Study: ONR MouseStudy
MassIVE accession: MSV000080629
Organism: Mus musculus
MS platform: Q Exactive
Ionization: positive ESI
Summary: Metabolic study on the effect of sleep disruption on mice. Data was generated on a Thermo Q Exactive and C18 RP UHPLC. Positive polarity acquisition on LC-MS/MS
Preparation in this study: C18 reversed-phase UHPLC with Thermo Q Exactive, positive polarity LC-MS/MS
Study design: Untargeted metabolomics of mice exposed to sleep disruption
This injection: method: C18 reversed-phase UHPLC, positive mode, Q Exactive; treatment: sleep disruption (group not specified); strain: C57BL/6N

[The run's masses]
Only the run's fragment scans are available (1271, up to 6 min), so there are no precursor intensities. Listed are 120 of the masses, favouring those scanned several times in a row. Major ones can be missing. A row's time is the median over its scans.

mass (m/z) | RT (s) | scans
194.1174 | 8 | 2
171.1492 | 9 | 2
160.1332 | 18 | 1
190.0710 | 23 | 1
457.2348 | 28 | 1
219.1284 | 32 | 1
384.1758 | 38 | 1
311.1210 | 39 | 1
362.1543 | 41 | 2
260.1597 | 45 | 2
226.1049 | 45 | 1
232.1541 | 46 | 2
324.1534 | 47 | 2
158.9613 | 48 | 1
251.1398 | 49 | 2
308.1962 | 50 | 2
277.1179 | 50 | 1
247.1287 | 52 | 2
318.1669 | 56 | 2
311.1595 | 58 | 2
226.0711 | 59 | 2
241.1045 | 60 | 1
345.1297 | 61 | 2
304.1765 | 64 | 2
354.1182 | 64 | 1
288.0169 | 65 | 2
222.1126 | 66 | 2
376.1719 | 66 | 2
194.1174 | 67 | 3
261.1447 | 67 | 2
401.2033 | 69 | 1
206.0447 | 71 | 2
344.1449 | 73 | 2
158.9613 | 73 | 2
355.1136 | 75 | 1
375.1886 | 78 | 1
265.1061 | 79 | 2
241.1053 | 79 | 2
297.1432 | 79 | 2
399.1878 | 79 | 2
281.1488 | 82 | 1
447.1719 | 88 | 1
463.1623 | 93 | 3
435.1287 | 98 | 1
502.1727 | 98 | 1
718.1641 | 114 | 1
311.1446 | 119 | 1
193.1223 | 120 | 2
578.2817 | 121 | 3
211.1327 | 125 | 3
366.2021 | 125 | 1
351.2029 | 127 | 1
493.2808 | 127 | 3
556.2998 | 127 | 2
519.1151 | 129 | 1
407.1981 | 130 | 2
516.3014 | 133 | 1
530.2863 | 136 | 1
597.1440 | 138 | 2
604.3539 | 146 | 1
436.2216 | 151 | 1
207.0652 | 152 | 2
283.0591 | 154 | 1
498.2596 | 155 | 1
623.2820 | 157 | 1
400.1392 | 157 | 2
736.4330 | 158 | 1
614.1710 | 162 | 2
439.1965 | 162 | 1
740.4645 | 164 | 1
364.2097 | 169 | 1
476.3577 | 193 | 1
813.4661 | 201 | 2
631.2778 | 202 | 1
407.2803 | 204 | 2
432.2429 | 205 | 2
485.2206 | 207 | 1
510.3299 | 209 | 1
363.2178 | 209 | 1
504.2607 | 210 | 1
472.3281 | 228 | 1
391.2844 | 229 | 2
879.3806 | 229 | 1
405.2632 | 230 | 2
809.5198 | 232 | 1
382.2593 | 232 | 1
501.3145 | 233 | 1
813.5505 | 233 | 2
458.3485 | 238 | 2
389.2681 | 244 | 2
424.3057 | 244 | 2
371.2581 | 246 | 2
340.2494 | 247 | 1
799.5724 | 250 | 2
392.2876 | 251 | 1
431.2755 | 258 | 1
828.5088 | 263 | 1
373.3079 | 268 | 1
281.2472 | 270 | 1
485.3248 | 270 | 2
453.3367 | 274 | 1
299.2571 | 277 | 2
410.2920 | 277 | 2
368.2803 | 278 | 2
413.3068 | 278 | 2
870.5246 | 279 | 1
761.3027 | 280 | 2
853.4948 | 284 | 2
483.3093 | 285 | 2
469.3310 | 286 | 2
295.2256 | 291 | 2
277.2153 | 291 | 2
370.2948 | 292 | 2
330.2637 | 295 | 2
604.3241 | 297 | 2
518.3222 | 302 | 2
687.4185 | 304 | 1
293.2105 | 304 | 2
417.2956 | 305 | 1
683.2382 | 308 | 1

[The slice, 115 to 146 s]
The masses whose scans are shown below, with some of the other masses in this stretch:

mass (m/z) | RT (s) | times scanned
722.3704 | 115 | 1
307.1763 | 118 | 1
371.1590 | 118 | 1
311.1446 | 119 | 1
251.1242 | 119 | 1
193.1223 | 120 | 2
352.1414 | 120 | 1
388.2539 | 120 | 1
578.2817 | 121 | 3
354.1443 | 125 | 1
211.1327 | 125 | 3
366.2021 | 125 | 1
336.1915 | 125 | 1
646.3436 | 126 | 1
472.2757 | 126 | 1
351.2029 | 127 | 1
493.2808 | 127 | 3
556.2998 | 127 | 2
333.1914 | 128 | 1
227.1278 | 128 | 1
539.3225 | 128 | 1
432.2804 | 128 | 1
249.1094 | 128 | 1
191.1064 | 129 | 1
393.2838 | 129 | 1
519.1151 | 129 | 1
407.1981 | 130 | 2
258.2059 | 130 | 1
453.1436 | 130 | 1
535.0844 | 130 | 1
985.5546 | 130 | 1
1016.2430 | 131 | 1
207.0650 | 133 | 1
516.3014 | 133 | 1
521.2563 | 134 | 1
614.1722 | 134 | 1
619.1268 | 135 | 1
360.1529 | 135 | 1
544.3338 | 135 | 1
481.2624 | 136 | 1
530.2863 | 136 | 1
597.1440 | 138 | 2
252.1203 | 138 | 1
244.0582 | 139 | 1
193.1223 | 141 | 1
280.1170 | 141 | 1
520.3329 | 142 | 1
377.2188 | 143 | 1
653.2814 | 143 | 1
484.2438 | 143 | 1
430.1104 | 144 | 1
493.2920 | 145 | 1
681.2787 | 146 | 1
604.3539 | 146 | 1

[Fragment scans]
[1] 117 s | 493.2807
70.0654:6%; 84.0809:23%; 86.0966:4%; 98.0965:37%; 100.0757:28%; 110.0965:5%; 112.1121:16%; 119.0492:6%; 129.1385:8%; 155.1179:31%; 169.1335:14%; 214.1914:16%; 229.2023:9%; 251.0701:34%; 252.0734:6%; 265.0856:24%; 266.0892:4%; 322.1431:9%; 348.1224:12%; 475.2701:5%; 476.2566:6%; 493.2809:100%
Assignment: Ion C28H37N4O4+, likely [M+H]+ of C28H36N4O4; structure open. Estimated probability 0.99.
Candidates for C28H36N4O4 [M+H]+, with the chance of each:
O=C1C2c3cc(ccc3OC2c2ccc(O)cc2)C2CC(O)=NCCCN1CCCCNCCCN2 (28%)
O=C1CC2NCCCNCCCCN(CCCN1)C(=O)C=Cc1ccc(O)c(c1)Oc1ccc2cc1 (17%)
O=C1CC2NCCCCNCCCN(CCCN1)C(=O)C1c3cc2ccc3OC1c1ccc(O)cc1 (5%)
O=C1CC2NCCCNCCCCN(CCCN1)C(=O)C1c3c(cccc32)OC1c1ccc(O)cc1 (4%)
something else (46%)
Peaks:
493.2809 C28H37N4O4+ (precursor)
476.2566 C28H34N3O4+ (NH3 lost)
475.2701 C28H35N4O3+ (H2O lost)
348.1224 C21H18NO4+
322.1431 C20H20NO3+
265.0856 C17H13O3+
251.0701 C16H11O3+
229.2023 C11H25N4O+
214.1914 C11H24N3O+
169.1335 C9H17N2O+
155.1179 C8H15N2O+
129.1385 C7H17N2+
119.0492 C8H7O+
112.1121 C7H14N+
110.0965 C7H12N+
100.0757 C5H10NO+
98.0965 C6H12N+
86.0966 C5H12N+
84.0809 C5H10N+
70.0654 C4H8N+

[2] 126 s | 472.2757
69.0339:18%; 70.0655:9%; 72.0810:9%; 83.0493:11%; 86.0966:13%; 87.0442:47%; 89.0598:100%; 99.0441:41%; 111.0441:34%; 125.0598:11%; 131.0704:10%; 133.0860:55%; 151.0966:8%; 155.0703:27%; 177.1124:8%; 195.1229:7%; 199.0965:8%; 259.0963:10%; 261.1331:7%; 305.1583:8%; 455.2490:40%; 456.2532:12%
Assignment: Ion C20H42NO11+, likely [M+NH4]+ of C20H38O11; structure open. Estimated probability 0.97.
Candidates for C20H38O11 [M+NH4]+, with the chance of each:
OCCOCCOCCOCCOC1COC2C(OCCOCCOCCO)COC12 (in silico) (12%)
OCCOCCOCCOCCOC=COC=COCCOCCOCCOCCO (in silico) (3%)
something else (85%)
Peaks:
455.2490 C20H39O11+ (NH3 lost)
259.0963 C15H15O4+
199.0965 C10H15O4+
195.1229 C8H19O5+
177.1124 C8H17O4+
155.0703 C8H11O3+
151.0966 C6H15O4+
133.0860 C6H13O3+
131.0704 C6H11O3+
125.0598 C7H9O2+
111.0441 C6H7O2+
99.0441 C5H7O2+
89.0598 C4H9O2+
87.0442 C4H7O2+
83.0493 C5H7O+
69.0339 C4H5O+

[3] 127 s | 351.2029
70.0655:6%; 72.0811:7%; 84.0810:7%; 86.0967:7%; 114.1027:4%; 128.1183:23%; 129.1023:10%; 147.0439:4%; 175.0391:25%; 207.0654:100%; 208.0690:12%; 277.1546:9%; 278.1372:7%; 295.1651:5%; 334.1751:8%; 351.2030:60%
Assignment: Ion C17H27N4O4+, likely [M+H]+ of C17H26N4O4; structure open. Estimated probability 0.95.
Candidates for C17H26N4O4 [M+H]+, with the chance of each:
CNC(=N)NCCCCNC(=O)C=Cc1cc(OC)c(O)c(OC)c1 (in silico) (12%)
something else (88%)
Peaks:
351.2030 C17H27N4O4+ (precursor)
334.1751 C17H24N3O4+ (NH3 lost)
295.1651 C15H23N2O4+ (C2H4N2 lost)
277.1546 C15H21N2O3+ (C2H6N2O lost)
207.0654 C11H11O4+
175.0391 C10H7O3+
147.0439 C9H7O2+
129.1023 C6H13N2O+
128.1183 C6H14N3+
114.1027 C5H12N3+
86.0967 C5H12N+
84.0810 C5H10N+
72.0811 C4H10N+
70.0655 C4H8N+

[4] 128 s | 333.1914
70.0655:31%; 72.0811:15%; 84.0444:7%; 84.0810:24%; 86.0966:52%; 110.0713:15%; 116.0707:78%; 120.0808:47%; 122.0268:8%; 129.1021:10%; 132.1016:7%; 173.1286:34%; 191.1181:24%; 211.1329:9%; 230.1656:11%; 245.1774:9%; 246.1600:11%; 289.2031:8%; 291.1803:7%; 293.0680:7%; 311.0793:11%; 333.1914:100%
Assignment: The ion is C17H25N4O3+. Another ion of the same compound would help confirm this. Estimated probability 0.96.
Peaks:
333.1914 C17H25N4O3+ (precursor)
291.1803 C15H23N4O2+ (C2H2O lost)
289.2031 C16H25N4O+ (CO2 lost)
246.1600 C14H20N3O+ (C3H5NO2 lost)
230.1656 C14H20N3+
211.1329 C12H19O3+
191.1181 C11H15N2O+
173.1286 C8H17N2O2+
132.1016 C6H14NO2+
129.1021 C6H13N2O+
120.0808 C8H10N+
116.0707 C5H10NO2+
110.0713 C5H8N3+
86.0966 C5H12N+
84.0810 C5H10N+
84.0444 C4H6NO+
72.0811 C4H10N+
70.0655 C4H8N+

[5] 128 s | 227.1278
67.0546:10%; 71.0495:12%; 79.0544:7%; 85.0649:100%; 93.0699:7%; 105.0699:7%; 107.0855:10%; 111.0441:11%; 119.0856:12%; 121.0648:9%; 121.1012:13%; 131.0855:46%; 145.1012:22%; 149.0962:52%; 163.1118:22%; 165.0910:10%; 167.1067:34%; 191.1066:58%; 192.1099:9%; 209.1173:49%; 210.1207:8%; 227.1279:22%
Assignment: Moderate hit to 12-hydroxyjasmonic acid, C(=CCC1C(=O)CCC1CC(=O)O)CCO; C12H18O4 as [M+H]+. The formula is firmer than the structure.
Peaks:
227.1279 C12H19O4+ (precursor)
209.1173 C12H17O3+ (H2O lost)
191.1066 C12H15O2+ (2 H2O lost)
167.1067 C10H15O2+ (C2H4O2 lost)
165.0910 C10H13O2+ (C2H6O2 lost)
163.1118 C11H15O+ (CH2O2 + H2O lost)
149.0962 C10H13O+ (C2H6O3 lost)
145.1012 C11H13+
131.0855 C10H11+
119.0856 C9H11+
111.0441 C6H7O2+
105.0699 C8H9+
93.0699 C7H9+
85.0649 C5H9O+
79.0544 C6H7+
71.0495 C4H7O+
67.0546 C5H7+

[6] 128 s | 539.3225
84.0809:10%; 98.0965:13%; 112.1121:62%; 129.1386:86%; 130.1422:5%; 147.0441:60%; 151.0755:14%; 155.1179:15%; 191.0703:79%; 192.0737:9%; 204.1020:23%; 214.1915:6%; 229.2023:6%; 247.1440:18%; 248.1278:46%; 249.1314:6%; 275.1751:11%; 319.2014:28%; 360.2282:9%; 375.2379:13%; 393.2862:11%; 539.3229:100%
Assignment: Ion C30H43N4O5+, likely [M+H]+ of C30H42N4O5; structure open. Estimated probability 0.98.
Candidates for C30H42N4O5 [M+H]+, with the chance of each:
COc1ccc(C=CC(=O)N2CCCCNCCCNC(c3ccc(O)cc3)CC(=O)NCCC2)cc1OC (in silico) (13%)
something else (87%)
Peaks:
539.3229 C30H43N4O5+ (precursor)
393.2862 C21H37N4O3+
375.2379 C20H31N4O3+
360.2282 C20H30N3O3+
319.2014 C18H27N2O3+
275.1751 C16H23N2O2+
248.1278 C14H18NO3+
247.1440 C14H19N2O2+
229.2023 C11H25N4O+
214.1915 C11H24N3O+
204.1020 C12H14NO2+
191.0703 C11H11O3+
155.1179 C8H15N2O+
151.0755 C9H11O2+
147.0441 C9H7O2+
129.1386 C7H17N2+
112.1121 C7H14N+
98.0965 C6H12N+
84.0809 C5H10N+

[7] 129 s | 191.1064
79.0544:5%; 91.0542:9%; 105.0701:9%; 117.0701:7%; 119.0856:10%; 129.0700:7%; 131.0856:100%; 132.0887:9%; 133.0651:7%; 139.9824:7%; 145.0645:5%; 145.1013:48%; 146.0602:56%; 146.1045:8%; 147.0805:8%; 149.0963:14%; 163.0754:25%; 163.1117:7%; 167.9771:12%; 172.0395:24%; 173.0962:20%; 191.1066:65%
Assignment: Appears at about the same time as scan 5, and together they fit one molecule, C12H18O4, as [M+H]+ there and [M+H-2H2O]+ here. The ion is then C12H15O2+.
Peaks:
191.1066 C12H15O2+ (precursor)
173.0962 C12H13O+ (H2O lost)
163.1117 C11H15O+ (CO lost)
163.0754 C10H11O2+ (C2H4 lost)
149.0963 C10H13O+ (C2H2O lost)
147.0805 C10H11O+ (C2H4O lost)
145.1013 C11H13+ (CH2O2 lost)
145.0645 C10H9O+ (C2H6O lost)
133.0651 C9H9O+ (C3H6O lost)
131.0856 C10H11+ (C2H4O2 lost)
129.0700 C10H9+ (C2H6O2 lost)
119.0856 C9H11+ (C3H4O2 lost)
117.0701 C9H9+ (C3H6O2 lost)
105.0701 C8H9+ (C4H6O2 lost)
91.0542 C7H7+
79.0544 C6H7+

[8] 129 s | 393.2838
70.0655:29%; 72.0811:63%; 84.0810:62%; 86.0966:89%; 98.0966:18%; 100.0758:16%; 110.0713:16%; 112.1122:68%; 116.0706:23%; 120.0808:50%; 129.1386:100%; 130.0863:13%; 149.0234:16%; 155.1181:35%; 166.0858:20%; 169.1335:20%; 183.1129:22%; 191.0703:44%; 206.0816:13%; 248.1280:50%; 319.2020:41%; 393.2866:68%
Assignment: Ion C21H37N4O3+, likely [M+H]+ of C21H36N4O3; structure open. A better scan would help confirm this. Estimated probability 0.79.
Candidates for C21H36N4O3 [M+H]+, with the chance of each:
COc1ccc(C=CC(=O)NCCCNCCCCNCCCN)cc1OC (in silico) (11%)
something else (89%)
Peaks:
393.2866 C21H37N4O3+ (precursor)
319.2020 C18H27N2O3+ (C3H10N2 lost)
248.1280 C14H18NO3+
206.0816 C11H12NO3+
191.0703 C11H11O3+
183.1129 C9H15N2O2+
169.1335 C9H17N2O+
166.0858 C9H12NO2+
155.1181 C8H15N2O+
149.0234 C8H5O3+
130.0863 C6H12NO2+
129.1386 C7H17N2+
120.0808 C8H10N+
116.0706 C5H10NO2+
112.1122 C7H14N+
110.0713 C5H8N3+
100.0758 C5H10NO+
98.0966 C6H12N+
86.0966 C5H12N+
84.0810 C5H10N+
72.0811 C4H10N+
70.0655 C4H8N+

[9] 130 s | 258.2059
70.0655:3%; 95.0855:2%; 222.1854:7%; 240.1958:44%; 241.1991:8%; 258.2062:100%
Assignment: Ion C14H28NO3+, likely [M+H]+ of C14H27NO3; structure open. Estimated probability 0.94.
Candidates for C14H27NO3 [M+H]+, with the chance of each:
CC1NC(CCCCCCCC(=O)O)CCC1O (21%)
something else (79%)
Peaks:
258.2062 C14H28NO3+ (precursor)
240.1958 C14H26NO2+ (H2O lost)
222.1854 C14H24NO+ (2 H2O lost)
95.0855 C7H11+
70.0655 C4H8N+

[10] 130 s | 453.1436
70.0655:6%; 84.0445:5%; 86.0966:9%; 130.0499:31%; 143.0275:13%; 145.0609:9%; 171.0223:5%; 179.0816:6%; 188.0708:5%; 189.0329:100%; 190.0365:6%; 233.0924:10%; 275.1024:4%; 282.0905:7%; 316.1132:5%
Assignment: Ion C19H25N4O7S+, likely [M+H]+ of C19H24N4O7S; structure open. Estimated probability 0.73.
Candidates for C19H24N4O7S [M+H]+, with the chance of each:
CC(=O)NC(CCC(=O)NC(CSC=Nc1ccccc1)C(=O)NCC(=O)O)C(=O)O (in silico) (18%)
something else (82%)
Peaks:
282.0905 C12H16N3O3S+
233.0924 C12H13N2O3+
188.0708 C11H10NO2+
179.0816 C9H11N2O2+
145.0609 C5H9N2O3+
143.0275 C5H7N2OS+
130.0499 C5H8NO3+
86.0966 C5H12N+
84.0445 C4H6NO+
70.0655 C4H8N+

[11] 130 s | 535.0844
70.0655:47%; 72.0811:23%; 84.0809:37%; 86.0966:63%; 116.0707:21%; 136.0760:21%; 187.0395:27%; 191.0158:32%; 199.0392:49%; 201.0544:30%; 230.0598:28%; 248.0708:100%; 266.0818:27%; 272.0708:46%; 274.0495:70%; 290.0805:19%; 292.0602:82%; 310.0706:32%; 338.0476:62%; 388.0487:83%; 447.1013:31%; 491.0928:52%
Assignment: Low-mass fragments fit 136.0760 C8H10NO+, 116.0707 C5H10NO2+, 86.0966 C5H12N+, 84.0809 C5H10N+, 72.0811 C4H10N+, 70.0655 C4H8N+. Commonly read as 136.0760 (tyrosine immonium), 86.0966 (leucine or isoleucine immonium), 84.0809 (lysine or pipecolate immonium), though other structures fit.

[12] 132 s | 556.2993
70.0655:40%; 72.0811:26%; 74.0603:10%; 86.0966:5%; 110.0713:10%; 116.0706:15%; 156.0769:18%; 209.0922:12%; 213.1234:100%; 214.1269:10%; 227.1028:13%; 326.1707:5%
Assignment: Ion C25H42N5O9+, likely [M+H]+ of C25H41N5O9; structure open. Estimated probability 0.98.
Candidates for C25H41N5O9 [M+H]+, with the chance of each:
CC(=O)NC(C(=O)NC(C(=O)NC(C(=O)N1CCCC1C(=O)N1CCCC1C(=O)O)C(C)C)C(C)O)C(C)O (in silico) (20%)
something else (80%)
Peaks:
326.1707 C15H24N3O5+
227.1028 C10H15N2O4+
213.1234 C10H17N2O3+
209.0922 C10H13N2O3+
156.0769 C6H10N3O2+
116.0706 C5H10NO2+
110.0713 C5H8N3+
86.0966 C5H12N+
74.0603 C3H8NO+
72.0811 C4H10N+
70.0655 C4H8N+

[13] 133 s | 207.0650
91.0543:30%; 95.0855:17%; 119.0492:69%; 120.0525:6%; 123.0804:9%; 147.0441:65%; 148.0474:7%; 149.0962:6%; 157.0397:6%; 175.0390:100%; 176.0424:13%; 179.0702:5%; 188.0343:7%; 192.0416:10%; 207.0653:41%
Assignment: The ion is C11H11O4+. Estimated probability 1.00.
Peaks:
207.0653 C11H11O4+ (precursor)
179.0702 C10H11O3+ (CO lost)
175.0390 C10H7O3+ (CH4O lost)
147.0441 C9H7O2+ (C2H4O2 lost)
123.0804 C8H11O+ (C3O3 lost)
119.0492 C8H7O+ (C3H4O3 lost)
91.0543 C7H7+

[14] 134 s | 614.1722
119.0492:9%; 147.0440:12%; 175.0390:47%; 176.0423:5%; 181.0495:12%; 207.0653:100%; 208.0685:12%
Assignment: The ion is C26H32NO16+. Estimated probability 0.94.
Peaks:
207.0653 C11H11O4+
181.0495 C9H9O4+
175.0390 C10H7O3+
147.0440 C9H7O2+
119.0492 C8H7O+

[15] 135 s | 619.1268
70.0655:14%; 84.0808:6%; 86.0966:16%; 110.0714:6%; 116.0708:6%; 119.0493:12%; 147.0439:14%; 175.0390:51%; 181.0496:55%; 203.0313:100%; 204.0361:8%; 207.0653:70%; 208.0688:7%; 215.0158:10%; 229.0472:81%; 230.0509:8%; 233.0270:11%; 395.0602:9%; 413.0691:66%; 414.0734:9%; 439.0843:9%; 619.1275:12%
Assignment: Low-mass fragments fit 116.0708 C5H10NO2+, 86.0966 C5H12N+, 84.0808 C5H10N+, 70.0655 C4H8N+. Commonly read as 86.0966 (leucine or isoleucine immonium), though other structures fit.

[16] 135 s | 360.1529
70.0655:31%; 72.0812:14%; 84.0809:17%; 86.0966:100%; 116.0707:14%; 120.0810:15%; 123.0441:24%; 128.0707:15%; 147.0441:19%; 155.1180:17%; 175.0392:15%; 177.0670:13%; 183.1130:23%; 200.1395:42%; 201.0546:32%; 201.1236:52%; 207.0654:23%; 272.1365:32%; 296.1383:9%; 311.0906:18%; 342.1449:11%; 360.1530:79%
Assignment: Low-mass fragments fit 155.1180 C8H15N2O+, 128.0707 C6H10NO2+, 120.0810 C8H10N+, 116.0707 C5H10NO2+, 86.0966 C5H12N+, 84.0809 C5H10N+, 72.0812 C4H10N+, 70.0655 C4H8N+. Commonly read as 120.0810 (phenylalanine immonium), 86.0966 (leucine or isoleucine immonium), 84.0809 (lysine or pipecolate immonium), though other structures fit.

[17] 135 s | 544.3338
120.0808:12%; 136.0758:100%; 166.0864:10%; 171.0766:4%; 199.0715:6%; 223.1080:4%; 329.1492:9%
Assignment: Ion formula probably C24H50NO12+. A better scan would help confirm this. Estimated probability 0.72.
Peaks:
166.0864 C9H12NO2+

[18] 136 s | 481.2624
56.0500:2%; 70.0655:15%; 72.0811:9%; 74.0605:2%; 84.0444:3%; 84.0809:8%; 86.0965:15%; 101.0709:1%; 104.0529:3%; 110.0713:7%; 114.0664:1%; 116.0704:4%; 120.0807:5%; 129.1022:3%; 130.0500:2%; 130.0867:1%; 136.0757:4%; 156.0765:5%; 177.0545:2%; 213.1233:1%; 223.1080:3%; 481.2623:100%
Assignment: Low-mass fragments fit 156.0765 C6H10N3O2+, 136.0757 C8H10NO+, 130.0867 C6H12NO2+, 130.0500 C5H8NO3+, 120.0807 C8H10N+, 116.0704 C5H10NO2+, 101.0709 C4H9N2O+, 86.0965 C5H12N+, 84.0809 C5H10N+, 84.0444 C4H6NO+, 74.0605 C3H8NO+, 72.0811 C4H10N+, 70.0655 C4H8N+, 56.0500 C3H6N+. Commonly read as 136.0757 (tyrosine immonium), 120.0807 (phenylalanine immonium), 86.0965 (leucine or isoleucine immonium), though other structures fit.

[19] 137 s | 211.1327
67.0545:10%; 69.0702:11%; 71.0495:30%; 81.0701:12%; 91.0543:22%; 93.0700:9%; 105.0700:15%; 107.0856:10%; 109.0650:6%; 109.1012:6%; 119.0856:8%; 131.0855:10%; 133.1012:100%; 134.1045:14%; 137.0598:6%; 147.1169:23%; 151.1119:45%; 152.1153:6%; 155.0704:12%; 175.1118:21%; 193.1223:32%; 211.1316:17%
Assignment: [M+H]+, C12H18O3, CCC=CCC1C(=O)CCC1CC(=O)O, Jasmonic acid [level 2].
Peaks:
211.1316 C12H19O3+ (precursor)
193.1223 C12H17O2+ (H2O lost)
175.1118 C12H15O+ (2 H2O lost)
155.0704 C8H11O3+ (*CC1C(=O)CCC1CC(=O)O)
151.1119 C10H15O+ (*C1CCC(=O)C1CC=CCC)
147.1169 C11H15+ (CH2O2 + H2O lost)
137.0598 C8H9O2+ (C4H10O lost)
133.1012 C10H13+ (C2H6O3 lost)
131.0855 C10H11+
119.0856 C9H11+ (C3H8O3 lost)
109.1012 C8H13+
109.0650 C7H9O+
107.0856 C8H11+
105.0700 C8H9+
93.0700 C7H9+
91.0543 C7H7+
81.0701 C6H9+
71.0495 C4H7O+
69.0702 C5H9+ (*CC=CCC)
67.0545 C5H7+

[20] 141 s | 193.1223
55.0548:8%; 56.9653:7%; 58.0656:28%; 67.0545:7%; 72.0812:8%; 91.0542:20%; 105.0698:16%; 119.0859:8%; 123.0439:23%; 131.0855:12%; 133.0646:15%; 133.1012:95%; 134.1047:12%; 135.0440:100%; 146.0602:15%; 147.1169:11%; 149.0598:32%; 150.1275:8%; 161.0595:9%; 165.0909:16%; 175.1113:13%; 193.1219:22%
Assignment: The ion is C12H17O2+. Estimated probability 0.99.
Peaks:
193.1219 C12H17O2+ (precursor)
175.1113 C12H15O+ (H2O lost)
165.0909 C10H13O2+ (C2H4 lost)
149.0598 C9H9O2+ (C3H8 lost)
147.1169 C11H15+ (CH2O2 lost)
135.0440 C8H7O2+ (C4H10 lost)
133.1012 C10H13+ (C2H4O2 lost)
133.0646 C9H9O+ (C3H8O lost)
131.0855 C10H11+ (C2H6O2 lost)
123.0439 C7H7O2+ (C5H10 lost)
119.0859 C9H11+ (C3H6O2 lost)
105.0698 C8H9+ (C4H8O2 lost)
91.0542 C7H7+
67.0545 C5H7+
55.0548 C4H7+

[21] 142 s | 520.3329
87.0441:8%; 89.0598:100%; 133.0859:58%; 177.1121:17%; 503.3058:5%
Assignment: undecaethylene glycol, C22H46O12, [M+NH4]+, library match (level 2). SMILES O(CCO)CCOCCOCCOCCOCCOCCOCCOCCOCCOCCO.
Peaks:
503.3058 C22H47O12+ (NH3 lost)
177.1121 C8H17O4+ (*CCOCCOCCOCCO)
133.0859 C6H13O3+ (*CCOCCOCCO)
89.0598 C4H9O2+ (*CCOCCO)
87.0441 C4H7O2+

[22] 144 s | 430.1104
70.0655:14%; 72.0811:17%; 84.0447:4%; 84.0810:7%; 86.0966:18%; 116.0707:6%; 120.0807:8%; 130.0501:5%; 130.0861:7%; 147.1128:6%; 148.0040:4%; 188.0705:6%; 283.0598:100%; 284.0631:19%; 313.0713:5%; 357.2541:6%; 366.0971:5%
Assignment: Low-mass fragments fit 147.1128 C6H15N2O2+, 120.0807 C8H10N+, 116.0707 C5H10NO2+, 86.0966 C5H12N+, 84.0810 C5H10N+, 72.0811 C4H10N+, 70.0655 C4H8N+. Commonly read as 86.0966 (leucine or isoleucine immonium), though other structures fit.

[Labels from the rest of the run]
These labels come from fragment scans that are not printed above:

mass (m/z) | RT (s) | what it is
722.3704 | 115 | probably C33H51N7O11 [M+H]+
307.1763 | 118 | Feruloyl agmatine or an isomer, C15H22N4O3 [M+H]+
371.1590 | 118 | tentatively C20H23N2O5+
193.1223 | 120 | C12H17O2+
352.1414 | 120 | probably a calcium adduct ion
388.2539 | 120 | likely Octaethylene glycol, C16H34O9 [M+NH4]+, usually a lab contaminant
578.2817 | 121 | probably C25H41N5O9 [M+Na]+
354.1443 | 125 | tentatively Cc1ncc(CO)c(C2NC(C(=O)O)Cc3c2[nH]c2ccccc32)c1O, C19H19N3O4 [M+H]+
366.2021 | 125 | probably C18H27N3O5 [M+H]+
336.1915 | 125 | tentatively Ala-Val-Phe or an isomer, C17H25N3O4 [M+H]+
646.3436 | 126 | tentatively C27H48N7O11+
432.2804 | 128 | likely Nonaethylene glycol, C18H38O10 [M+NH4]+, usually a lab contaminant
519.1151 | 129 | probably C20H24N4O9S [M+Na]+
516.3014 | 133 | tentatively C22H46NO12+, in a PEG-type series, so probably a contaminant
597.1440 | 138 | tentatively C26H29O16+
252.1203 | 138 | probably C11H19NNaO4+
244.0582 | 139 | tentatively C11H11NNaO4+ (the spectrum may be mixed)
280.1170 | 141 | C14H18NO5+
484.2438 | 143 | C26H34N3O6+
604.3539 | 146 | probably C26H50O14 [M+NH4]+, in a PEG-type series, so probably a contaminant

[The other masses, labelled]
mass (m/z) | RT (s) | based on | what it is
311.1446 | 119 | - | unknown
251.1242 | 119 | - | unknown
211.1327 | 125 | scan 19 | putatively Jasmonic acid, C12H18O3 [M+H]+
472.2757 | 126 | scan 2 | probably C20H38O11 [M+NH4]+, in a PEG-type series, so probably a contaminant
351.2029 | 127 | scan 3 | probably C17H26N4O4 [M+H]+
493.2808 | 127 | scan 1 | probably C28H36N4O4 [M+H]+
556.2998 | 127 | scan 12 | probably C25H41N5O9 [M+H]+
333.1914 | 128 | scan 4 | probably C17H25N4O3+
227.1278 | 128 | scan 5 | tentatively 12-hydroxyjasmonic acid or an isomer, C12H18O4 [M+H]+
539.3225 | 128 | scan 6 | probably C30H42N4O5 [M+H]+
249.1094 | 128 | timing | probably [M+Na]+ of the molecule that gives 227.1278 (tentatively 12-hydroxyjasmonic acid or an isomer)
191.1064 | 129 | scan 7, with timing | probably [M+H-2H2O]+ of the molecule that gives 227.1278 (tentatively 12-hydroxyjasmonic acid or an isomer)
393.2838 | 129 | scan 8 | probably C21H36N4O3 [M+H]+
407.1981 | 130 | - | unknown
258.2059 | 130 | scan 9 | probably C14H27NO3 [M+H]+
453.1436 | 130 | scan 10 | probably C19H24N4O7S [M+H]+
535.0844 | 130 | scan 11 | unknown
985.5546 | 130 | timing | probably [2M+H]+ of the molecule that gives 493.2808 (C28H36N4O4)
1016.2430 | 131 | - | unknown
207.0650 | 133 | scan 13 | C11H11O4+
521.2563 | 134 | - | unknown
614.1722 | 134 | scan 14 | C26H32NO16+
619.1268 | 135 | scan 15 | unknown
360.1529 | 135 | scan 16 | unknown
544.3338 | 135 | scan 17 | tentatively C24H50NO12+
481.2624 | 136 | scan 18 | unknown
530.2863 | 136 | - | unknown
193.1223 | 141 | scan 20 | C12H17O2+
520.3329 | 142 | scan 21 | putatively undecaethylene glycol, C22H46O12 [M+NH4]+, usually a lab contaminant
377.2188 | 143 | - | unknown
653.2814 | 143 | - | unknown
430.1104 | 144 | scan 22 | unknown
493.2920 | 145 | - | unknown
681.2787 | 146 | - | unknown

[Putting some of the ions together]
- At 127 s, 2 masses probably come from one molecule, C28H36N4O4: 493.2808 [M+H]+ and 985.5546 [2M+H]+.
- At 128 s, 3 masses probably come from one molecule, tentatively 12-hydroxyjasmonic acid or an isomer (C12H18O4): 227.1278 [M+H]+, 249.1094 [M+Na]+ and 191.1064 [M+H-2H2O]+.